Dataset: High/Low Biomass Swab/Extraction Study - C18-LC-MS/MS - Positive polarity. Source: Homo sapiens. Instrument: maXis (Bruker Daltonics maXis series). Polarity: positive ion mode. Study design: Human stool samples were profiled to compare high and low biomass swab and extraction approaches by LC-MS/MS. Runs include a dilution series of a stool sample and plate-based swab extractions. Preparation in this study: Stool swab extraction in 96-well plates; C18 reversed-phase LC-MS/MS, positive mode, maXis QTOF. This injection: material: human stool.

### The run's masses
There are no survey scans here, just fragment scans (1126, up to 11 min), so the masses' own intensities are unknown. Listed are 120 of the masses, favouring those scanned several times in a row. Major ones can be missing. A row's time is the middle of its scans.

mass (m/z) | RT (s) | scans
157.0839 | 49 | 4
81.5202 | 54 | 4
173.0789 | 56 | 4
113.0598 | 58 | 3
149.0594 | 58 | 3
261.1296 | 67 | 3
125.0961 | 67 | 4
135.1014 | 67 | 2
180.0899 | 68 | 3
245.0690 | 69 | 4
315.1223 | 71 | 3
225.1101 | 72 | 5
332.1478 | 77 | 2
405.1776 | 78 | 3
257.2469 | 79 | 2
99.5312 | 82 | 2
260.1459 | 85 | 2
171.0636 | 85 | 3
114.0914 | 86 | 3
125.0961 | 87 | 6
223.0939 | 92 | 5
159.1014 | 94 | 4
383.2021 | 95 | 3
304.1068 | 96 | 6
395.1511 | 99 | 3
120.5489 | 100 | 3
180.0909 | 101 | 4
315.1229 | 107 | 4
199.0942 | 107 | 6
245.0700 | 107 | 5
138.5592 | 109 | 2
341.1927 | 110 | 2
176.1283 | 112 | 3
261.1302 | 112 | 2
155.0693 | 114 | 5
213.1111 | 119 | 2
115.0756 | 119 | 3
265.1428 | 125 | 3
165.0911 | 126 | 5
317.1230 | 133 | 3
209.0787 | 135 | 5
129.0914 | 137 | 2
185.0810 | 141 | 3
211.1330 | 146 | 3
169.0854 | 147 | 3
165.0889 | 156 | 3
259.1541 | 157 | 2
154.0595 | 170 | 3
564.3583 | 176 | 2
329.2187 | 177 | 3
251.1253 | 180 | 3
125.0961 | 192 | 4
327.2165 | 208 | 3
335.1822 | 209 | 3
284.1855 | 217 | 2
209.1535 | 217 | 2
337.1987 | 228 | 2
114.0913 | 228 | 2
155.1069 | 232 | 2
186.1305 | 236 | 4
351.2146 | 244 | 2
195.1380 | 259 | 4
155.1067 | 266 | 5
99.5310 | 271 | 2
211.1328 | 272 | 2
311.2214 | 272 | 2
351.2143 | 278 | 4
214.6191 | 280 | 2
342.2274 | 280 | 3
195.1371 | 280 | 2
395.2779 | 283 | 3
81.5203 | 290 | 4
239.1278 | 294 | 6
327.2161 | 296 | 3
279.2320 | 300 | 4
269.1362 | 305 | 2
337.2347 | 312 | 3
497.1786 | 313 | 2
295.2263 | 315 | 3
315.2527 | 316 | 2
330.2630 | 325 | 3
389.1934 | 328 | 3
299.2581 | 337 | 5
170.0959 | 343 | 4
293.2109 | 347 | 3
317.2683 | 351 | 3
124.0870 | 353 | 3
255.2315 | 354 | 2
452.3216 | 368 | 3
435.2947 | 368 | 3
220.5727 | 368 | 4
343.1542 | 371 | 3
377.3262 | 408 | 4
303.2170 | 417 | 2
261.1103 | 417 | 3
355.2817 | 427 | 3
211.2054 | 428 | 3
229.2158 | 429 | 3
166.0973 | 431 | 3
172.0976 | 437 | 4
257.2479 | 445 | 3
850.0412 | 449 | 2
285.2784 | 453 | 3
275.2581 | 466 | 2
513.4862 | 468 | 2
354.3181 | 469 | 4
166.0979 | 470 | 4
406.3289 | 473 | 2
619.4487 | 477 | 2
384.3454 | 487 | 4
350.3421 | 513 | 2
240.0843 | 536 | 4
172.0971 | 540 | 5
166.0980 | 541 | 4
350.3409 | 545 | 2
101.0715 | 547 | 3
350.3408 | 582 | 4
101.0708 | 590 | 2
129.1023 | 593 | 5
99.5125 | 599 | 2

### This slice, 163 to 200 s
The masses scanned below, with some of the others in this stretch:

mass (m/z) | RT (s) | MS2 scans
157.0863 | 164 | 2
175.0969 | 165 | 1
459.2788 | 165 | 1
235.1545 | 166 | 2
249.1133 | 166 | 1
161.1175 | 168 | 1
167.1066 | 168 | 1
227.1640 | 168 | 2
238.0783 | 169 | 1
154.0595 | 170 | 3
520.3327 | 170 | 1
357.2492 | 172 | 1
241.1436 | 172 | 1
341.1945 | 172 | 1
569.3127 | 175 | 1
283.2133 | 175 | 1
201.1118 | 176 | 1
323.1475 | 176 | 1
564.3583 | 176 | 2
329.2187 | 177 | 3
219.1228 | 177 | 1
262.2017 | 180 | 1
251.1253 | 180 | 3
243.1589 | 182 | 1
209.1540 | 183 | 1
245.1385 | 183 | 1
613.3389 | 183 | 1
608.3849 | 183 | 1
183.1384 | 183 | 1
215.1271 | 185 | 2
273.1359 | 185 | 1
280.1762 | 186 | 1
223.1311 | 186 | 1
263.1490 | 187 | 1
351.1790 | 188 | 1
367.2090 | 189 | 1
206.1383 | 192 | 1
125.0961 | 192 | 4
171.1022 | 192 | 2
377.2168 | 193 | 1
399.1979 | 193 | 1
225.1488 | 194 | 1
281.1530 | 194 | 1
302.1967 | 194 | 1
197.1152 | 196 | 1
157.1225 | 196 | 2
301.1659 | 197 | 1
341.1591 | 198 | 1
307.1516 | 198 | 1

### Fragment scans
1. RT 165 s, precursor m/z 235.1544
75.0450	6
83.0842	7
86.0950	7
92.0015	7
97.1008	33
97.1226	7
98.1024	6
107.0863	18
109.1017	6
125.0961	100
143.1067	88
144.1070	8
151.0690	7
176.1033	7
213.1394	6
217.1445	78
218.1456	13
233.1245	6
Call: Tentatively the lipid MG 8:0;O (C11H22O5, [M+H]+). (p = 0.76).
Peak assignments: 217.1445 C11H21O4+ | 143.1067 C8H15O2+ | 125.0961 C8H13O+ | 109.1017 C8H13+ | 107.0863 C8H11+ | 97.1008 C7H13+ | 83.0842 C6H11+ | 75.0450 C3H7O2+

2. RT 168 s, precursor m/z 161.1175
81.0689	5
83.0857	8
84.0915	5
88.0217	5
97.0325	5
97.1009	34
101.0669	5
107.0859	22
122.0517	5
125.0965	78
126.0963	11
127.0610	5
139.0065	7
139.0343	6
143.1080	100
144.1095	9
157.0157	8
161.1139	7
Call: C8H17O3+; most likely C8H16O3 as [M+H]+. No structure assigned. (p = 0.95).
Candidates for C8H16O3 [M+H]+, with the chance of each: 3-Hydroxyoctanoic acid, CCCCCC(O)CC(=O)O 0.26 | 8-Hydroxyoctanoic acid, O=C(O)CCCCCCCO 0.18 | 7-Hydroxyoctanoic acid, CC(O)CCCCCC(=O)O 0.10 | other 0.46
Peak assignments: 143.1080 C8H15O2+ | 125.0965 C8H13O+ | 107.0859 C8H11+ | 97.1009 C7H13+ | 83.0857 C6H11+ | 81.0689 C6H9+

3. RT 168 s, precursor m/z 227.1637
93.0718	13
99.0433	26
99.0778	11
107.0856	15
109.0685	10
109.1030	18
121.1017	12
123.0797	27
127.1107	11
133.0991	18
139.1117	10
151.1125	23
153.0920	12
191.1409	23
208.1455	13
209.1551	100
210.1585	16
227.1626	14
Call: Ion formula C13H23O3+; adduct and structure open. (p = 0.96).
Peak assignments: 227.1626 C13H23O3+ precursor | 209.1551 C13H21O2+ | 153.0920 C9H13O2+ | 151.1125 C10H15O+ | 139.1117 C9H15O+ | 127.1107 C8H15O+ | 123.0797 C8H11O+ | 121.1017 C9H13+ | 107.0856 C8H11+ | 99.0433 C5H7O2+

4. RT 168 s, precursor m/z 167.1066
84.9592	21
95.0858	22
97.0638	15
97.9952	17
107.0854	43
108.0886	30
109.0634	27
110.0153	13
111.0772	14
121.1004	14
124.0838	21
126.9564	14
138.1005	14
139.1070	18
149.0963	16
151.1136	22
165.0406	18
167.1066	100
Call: C10H15O2+; most likely C10H14O2 as [M+H]+. No structure assigned.

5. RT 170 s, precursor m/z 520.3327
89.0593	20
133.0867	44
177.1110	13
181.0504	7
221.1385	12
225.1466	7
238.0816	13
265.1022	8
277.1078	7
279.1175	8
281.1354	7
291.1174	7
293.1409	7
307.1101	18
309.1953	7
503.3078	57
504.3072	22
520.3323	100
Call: [M+NH4]+ of C22H46O12: undecaethylene glycol, OCCOCCOCCOCCOCCOCCOCCOCCOCCOCCOCCO. (p = 1.00).
Candidates for C22H46O12 [M+NH4]+, with the chance of each: undecaethylene glycol, OCCOCCOCCOCCOCCOCCOCCOCCOCCOCCOCCO 1.00 | other 0.00
Peak assignments: 520.3323 C22H50NO12+ precursor | 503.3078 C22H47O12+ | 277.1078 C15H17O5+ | 225.1466 C13H21O3+ | 221.1385 C10H21O5+ | 181.0504 C9H9O4+ | 177.1110 C8H17O4+ | 133.0867 C6H13O3+ | 89.0593 C4H9O2+

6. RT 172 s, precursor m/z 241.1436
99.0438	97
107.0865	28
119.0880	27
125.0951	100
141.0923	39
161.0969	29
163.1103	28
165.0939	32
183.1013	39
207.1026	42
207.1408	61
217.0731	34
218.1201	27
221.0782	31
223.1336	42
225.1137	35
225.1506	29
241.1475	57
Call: Mass differences fit H2O to 223.1336. Low-mass fragments fit 141.0923 C8H13O2+, 107.0865 C8H11+. Formula: undetermined. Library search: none.

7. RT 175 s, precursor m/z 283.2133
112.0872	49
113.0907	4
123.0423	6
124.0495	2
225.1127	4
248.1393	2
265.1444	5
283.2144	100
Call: Candidate ion formulas, none certain: C14H27N4O2+ 0.73; C12H32N2O3P+ 0.09. Top candidate: [M+H]+ of C14H26N4O2. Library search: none.

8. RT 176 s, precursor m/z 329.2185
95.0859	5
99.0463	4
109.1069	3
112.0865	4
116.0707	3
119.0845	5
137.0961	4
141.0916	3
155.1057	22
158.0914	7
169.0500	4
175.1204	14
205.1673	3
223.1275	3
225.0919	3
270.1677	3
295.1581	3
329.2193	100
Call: Best ion formula, uncertain: C15H29N4O4+. (p = 0.83). Class: Carboxylic acids and derivatives.
Candidates for C15H28N4O4 [M+H]+, with the chance of each: CC(=O)CCCCCCC(=O)NC(CCCN=C(N)N)C(=O)O 0.13 | CCCC(=O)CCCCC(=O)NC(CCCNC(=N)N)C(=O)O (in silico) 0.03 | N=C(N)NCCCC(NC(=O)CCCCCCCC=O)C(=O)O (in silico) 0.03 | other 0.81
Peak assignments: 329.2193 C15H29N4O4+ precursor | 205.1673 C8H21N4O2+ | 158.0914 C6H12N3O2+ | 155.1057 C9H15O2+ | 141.0916 C8H13O2+ | 137.0961 C9H13O+ | 119.0845 C9H11+ | 116.0707 C5H10NO2+ | 112.0865 C5H10N3+ | 95.0859 C7H11+

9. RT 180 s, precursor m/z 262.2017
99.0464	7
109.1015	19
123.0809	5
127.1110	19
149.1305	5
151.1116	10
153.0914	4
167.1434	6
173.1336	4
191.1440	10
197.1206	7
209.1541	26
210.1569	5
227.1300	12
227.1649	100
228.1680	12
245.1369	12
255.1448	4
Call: C13H28NO4+; most likely C13H24O4 as [M+NH4]+. No structure assigned. (p = 0.96).
Peak assignments: 227.1649 C13H23O3+ | 209.1541 C13H21O2+ | 191.1440 C13H19O+ | 173.1336 C13H17+ | 167.1434 C11H19O+ | 151.1116 C10H15O+ | 127.1110 C8H15O+ | 123.0809 C8H11O+ | 109.1015 C8H13+

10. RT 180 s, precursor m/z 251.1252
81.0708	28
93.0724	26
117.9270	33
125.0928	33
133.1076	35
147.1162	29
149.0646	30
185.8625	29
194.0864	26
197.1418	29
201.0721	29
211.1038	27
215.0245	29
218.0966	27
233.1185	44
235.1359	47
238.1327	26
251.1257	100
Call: Best ion formula, uncertain: C12H20NaO4+. Another ion of the same compound would help confirm this. Some main peaks are unassigned, so the spectrum may be mixed.

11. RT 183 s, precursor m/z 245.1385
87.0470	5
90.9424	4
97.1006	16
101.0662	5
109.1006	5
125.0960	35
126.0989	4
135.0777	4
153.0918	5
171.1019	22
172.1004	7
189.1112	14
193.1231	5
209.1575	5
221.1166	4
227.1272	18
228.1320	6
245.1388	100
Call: Ion formula C12H21O5+; adduct and structure open. (p = 0.96).
Peak assignments: 245.1388 C12H21O5+ precursor | 227.1272 C12H19O4+ | 189.1112 C9H17O4+ | 171.1019 C9H15O3+ | 153.0918 C9H13O2+ | 125.0960 C8H13O+ | 109.1006 C8H13+ | 97.1006 C7H13+

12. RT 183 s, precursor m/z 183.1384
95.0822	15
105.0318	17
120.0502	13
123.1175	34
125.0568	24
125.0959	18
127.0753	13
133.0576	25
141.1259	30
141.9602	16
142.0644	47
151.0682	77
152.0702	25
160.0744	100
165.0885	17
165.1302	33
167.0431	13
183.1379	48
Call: Best ion formula, uncertain: C11H19O2+. Some main peaks are unassigned, so the spectrum may be mixed.

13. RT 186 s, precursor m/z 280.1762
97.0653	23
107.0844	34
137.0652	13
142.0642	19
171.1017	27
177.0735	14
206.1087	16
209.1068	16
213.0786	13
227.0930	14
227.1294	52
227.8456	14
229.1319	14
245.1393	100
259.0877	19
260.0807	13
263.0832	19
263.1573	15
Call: Mass differences fit H2O + NH3 to 245.1393. Candidate ion formulas, none certain: C12H26NO6+ 0.35. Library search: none.

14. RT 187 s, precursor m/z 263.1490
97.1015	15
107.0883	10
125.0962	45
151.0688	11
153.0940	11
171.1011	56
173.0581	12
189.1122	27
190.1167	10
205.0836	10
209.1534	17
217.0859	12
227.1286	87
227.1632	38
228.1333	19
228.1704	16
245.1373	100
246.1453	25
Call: Likely the lipid MG 9:1;O2 (C12H22O6, [M+H]+). This scan alone may not settle the call. (p = 0.74).
Peak assignments: 245.1373 C12H21O5+ | 227.1286 C12H19O4+ | 189.1122 C9H17O4+ | 171.1011 C9H15O3+ | 125.0962 C8H13O+ | 97.1015 C7H13+

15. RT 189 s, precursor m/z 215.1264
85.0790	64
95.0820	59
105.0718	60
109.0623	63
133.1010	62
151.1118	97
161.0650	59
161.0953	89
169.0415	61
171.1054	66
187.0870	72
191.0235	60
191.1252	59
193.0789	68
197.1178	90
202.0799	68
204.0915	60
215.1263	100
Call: Best ion formula, uncertain: C11H19O4+. This scan alone may not settle the call. Some main peaks are unassigned, so the spectrum may be mixed.

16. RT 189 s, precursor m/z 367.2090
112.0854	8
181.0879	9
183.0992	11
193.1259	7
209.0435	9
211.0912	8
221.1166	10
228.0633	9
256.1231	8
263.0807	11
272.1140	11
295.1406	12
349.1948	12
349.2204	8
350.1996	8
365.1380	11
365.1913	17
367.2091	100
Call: Best ion formula, uncertain: C18H32NaO6+. The call may need more than this one scan.

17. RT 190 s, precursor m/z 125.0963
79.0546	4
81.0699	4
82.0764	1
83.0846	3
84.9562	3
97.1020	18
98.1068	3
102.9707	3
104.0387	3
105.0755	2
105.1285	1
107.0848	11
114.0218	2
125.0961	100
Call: Ion formula C8H13O+; adduct and structure open. (p = 1.00).
Candidates for C8H12O [M+H]+, with the chance of each: 2,5,5-trimethylcyclopent-2-en-1-one, CC1=CCC(C)(C)C1=O 0.04 | 2,3-Dimethyl-2-cyclohexen-1-one, CC1=C(C)C(=O)CCC1 0.04 | 3,5-dimethylhexa-2,4-dienal, CC(C)=CC(C)=CC=O 0.03 | CC1=C(C=O)C(C)CC1 (in silico) 0.03 | other 0.86
Peak assignments: 125.0961 C8H13O+ precursor | 107.0848 C8H11+ | 97.1020 C7H13+ | 83.0846 C6H11+ | 81.0699 C6H9+ | 79.0546 C6H7+

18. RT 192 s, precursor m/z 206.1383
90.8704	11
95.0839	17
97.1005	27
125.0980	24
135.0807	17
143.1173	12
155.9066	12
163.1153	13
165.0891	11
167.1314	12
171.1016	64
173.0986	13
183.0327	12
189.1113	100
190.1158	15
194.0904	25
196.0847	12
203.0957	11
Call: Ion formula C9H20NO4+; adduct and structure open. Some main peaks are unassigned, so the spectrum may be mixed.

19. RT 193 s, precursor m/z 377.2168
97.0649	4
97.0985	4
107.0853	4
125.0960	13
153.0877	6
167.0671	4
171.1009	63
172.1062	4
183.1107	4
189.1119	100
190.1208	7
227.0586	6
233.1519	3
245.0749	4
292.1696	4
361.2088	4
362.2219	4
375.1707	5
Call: Ion formula C18H33O8+; adduct and structure open. (p = 0.94).
Peak assignments: 189.1119 C9H17O4+ | 171.1009 C9H15O3+ | 125.0960 C8H13O+ | 107.0853 C8H11+

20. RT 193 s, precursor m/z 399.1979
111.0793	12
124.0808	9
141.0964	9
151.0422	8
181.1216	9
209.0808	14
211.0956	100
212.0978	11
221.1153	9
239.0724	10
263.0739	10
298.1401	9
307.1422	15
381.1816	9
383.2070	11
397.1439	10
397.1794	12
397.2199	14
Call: Ion formula C18H32NaO8+; adduct and structure open. Another ion of the same compound would help confirm this. (p = 0.92).
Peak assignments: 221.1153 C11H18NaO3+ | 209.0808 C11H13O4+

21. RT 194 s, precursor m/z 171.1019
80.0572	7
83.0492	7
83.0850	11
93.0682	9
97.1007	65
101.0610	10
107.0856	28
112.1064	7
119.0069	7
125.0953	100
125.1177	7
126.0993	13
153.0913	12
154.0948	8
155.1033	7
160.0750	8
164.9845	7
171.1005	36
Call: Ion formula C9H15O3+; adduct and structure open. This scan alone may not settle the call. (p = 0.98).
Peak assignments: 171.1005 C9H15O3+ precursor | 153.0913 C9H13O2+ | 125.0953 C8H13O+ | 107.0856 C8H11+ | 101.0610 C5H9O2+ | 97.1007 C7H13+ | 83.0850 C6H11+ | 83.0492 C5H7O+

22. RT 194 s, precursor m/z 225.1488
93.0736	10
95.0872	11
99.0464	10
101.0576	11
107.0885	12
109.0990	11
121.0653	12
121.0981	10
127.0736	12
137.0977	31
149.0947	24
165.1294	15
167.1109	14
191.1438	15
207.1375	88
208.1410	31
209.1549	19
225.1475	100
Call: Ion formula C13H21O3+; adduct and structure open.

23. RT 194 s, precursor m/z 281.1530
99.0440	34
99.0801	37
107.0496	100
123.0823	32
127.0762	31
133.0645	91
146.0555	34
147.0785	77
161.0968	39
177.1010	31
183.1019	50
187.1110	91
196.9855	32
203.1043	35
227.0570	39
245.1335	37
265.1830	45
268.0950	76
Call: Mass differences fit C6H6 to 203.1043. Candidate ion formulas, none certain: C19H21O2+ 0.55. Under C19H21O2+: assigned ions: 245.1335 C19H17+, 187.1110 C13H15O+, 161.0968 C11H13O+, 133.0645 C9H9O+, 127.0762 C7H11O2+, 107.0496 C7H7O+, 99.0801 C6H11O+, 99.0440 C5H7O2+. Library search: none.

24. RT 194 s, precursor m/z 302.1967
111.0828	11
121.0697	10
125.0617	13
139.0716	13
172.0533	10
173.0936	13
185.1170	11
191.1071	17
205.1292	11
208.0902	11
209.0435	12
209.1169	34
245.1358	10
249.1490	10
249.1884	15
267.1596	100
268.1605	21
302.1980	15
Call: Best ion formula, uncertain: C15H28NO5+. (p = 0.85).
Peak assignments: 302.1980 C15H28NO5+ precursor | 267.1596 C15H23O4+ | 249.1490 C15H21O3+ | 209.1169 C12H17O3+ | 191.1071 C12H15O2+ | 185.1170 C10H17O3+

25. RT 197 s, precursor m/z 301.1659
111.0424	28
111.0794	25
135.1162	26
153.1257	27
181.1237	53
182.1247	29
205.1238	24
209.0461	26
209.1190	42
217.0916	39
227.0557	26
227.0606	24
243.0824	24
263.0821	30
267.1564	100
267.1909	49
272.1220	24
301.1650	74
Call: Best ion formula, uncertain: C15H25O6+. Another ion of the same compound would help confirm this. Some main peaks are unassigned, so the spectrum may be mixed.

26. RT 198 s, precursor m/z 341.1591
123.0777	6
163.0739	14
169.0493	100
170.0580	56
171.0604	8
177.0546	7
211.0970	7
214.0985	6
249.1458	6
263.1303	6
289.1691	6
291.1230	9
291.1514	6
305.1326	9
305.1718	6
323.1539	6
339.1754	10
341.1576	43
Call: C17H25O7+; most likely C17H24O7 as [M+H]+. No structure assigned. This scan alone may not settle the call. (p = 0.77).
Peak assignments: 341.1576 C17H25O7+ precursor | 291.1230 C16H19O5+ | 263.1303 C15H19O4+ | 211.0970 C11H15O4+ | 177.0546 C10H9O3+ | 169.0493 C8H9O4+

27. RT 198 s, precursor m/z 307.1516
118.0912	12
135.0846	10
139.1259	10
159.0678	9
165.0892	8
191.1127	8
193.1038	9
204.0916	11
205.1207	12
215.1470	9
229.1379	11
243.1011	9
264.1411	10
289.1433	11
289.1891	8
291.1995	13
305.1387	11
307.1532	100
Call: Best ion formula, uncertain: C15H24NaO5+. Another ion of the same compound would help confirm this.

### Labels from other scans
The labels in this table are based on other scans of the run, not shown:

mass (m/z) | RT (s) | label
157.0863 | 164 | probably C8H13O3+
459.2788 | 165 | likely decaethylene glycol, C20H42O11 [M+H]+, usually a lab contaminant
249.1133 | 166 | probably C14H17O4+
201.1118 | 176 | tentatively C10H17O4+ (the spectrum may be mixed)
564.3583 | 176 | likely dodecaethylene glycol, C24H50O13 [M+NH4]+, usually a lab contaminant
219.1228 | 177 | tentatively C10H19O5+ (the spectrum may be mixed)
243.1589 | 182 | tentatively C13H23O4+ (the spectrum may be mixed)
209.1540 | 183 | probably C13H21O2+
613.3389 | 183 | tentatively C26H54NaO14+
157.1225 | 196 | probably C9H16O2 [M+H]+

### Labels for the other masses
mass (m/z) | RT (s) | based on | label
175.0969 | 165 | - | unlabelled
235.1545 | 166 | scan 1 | tentatively MG 8:0;O, C11H22O5 [M+H]+
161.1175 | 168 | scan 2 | probably C8H16O3 [M+H]+
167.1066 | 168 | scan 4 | probably C10H14O2 [M+H]+
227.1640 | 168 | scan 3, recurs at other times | C13H23O3+ (perhaps background, or a peak's tail)
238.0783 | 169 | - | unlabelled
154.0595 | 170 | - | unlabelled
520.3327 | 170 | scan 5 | undecaethylene glycol, C22H46O12 [M+NH4]+, usually a lab contaminant
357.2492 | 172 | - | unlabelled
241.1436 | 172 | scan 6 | unlabelled
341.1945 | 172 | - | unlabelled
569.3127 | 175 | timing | probably [M+Na]+ of the molecule that gives 564.3583 (likely dodecaethylene glycol), usually a lab contaminant
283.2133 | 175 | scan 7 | unlabelled
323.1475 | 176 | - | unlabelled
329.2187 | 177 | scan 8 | tentatively C15H29N4O4+
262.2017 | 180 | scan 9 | probably C13H24O4 [M+NH4]+
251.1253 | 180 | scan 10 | tentatively C12H20NaO4+ (the spectrum may be mixed)
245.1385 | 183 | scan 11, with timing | probably [M+H-H2O]+ of the molecule that gives 263.1490 (likely MG 9:1;O2)
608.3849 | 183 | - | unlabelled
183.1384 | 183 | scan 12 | tentatively C11H19O2+ (the spectrum may be mixed)
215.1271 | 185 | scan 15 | tentatively C11H19O4+ (the spectrum may be mixed)
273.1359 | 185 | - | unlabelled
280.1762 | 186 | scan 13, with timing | probably [M+NH4]+ of the molecule that gives 263.1490 (likely MG 9:1;O2)
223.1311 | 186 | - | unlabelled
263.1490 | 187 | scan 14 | likely MG 9:1;O2, C12H22O6 [M+H]+
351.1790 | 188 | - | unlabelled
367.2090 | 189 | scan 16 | tentatively C18H32NaO6+
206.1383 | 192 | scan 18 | probably C9H20NO4+ (the spectrum may be mixed)
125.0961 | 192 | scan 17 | C8H13O+
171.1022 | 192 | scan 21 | probably C9H15O3+
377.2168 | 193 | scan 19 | C18H33O8+
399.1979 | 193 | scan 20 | probably C18H32NaO8+
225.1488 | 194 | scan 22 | probably C13H21O3+
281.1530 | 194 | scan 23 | unlabelled
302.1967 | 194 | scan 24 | tentatively C15H28NO5+
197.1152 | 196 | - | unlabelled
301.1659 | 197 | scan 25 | tentatively C15H25O6+ (the spectrum may be mixed)
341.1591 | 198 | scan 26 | probably C17H24O7 [M+H]+
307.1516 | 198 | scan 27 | tentatively C15H24NaO5+

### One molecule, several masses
- At 176 s, 2 masses probably come from one molecule, likely dodecaethylene glycol (C24H50O13), usually a lab contaminant: 564.3583 [M+NH4]+ and 569.3127 [M+Na]+.
- At 187 s, 3 masses probably come from one molecule, likely MG 9:1;O2 (C12H22O6): 263.1490 [M+H]+, 280.1762 [M+NH4]+ and 245.1385 [M+H-H2O]+.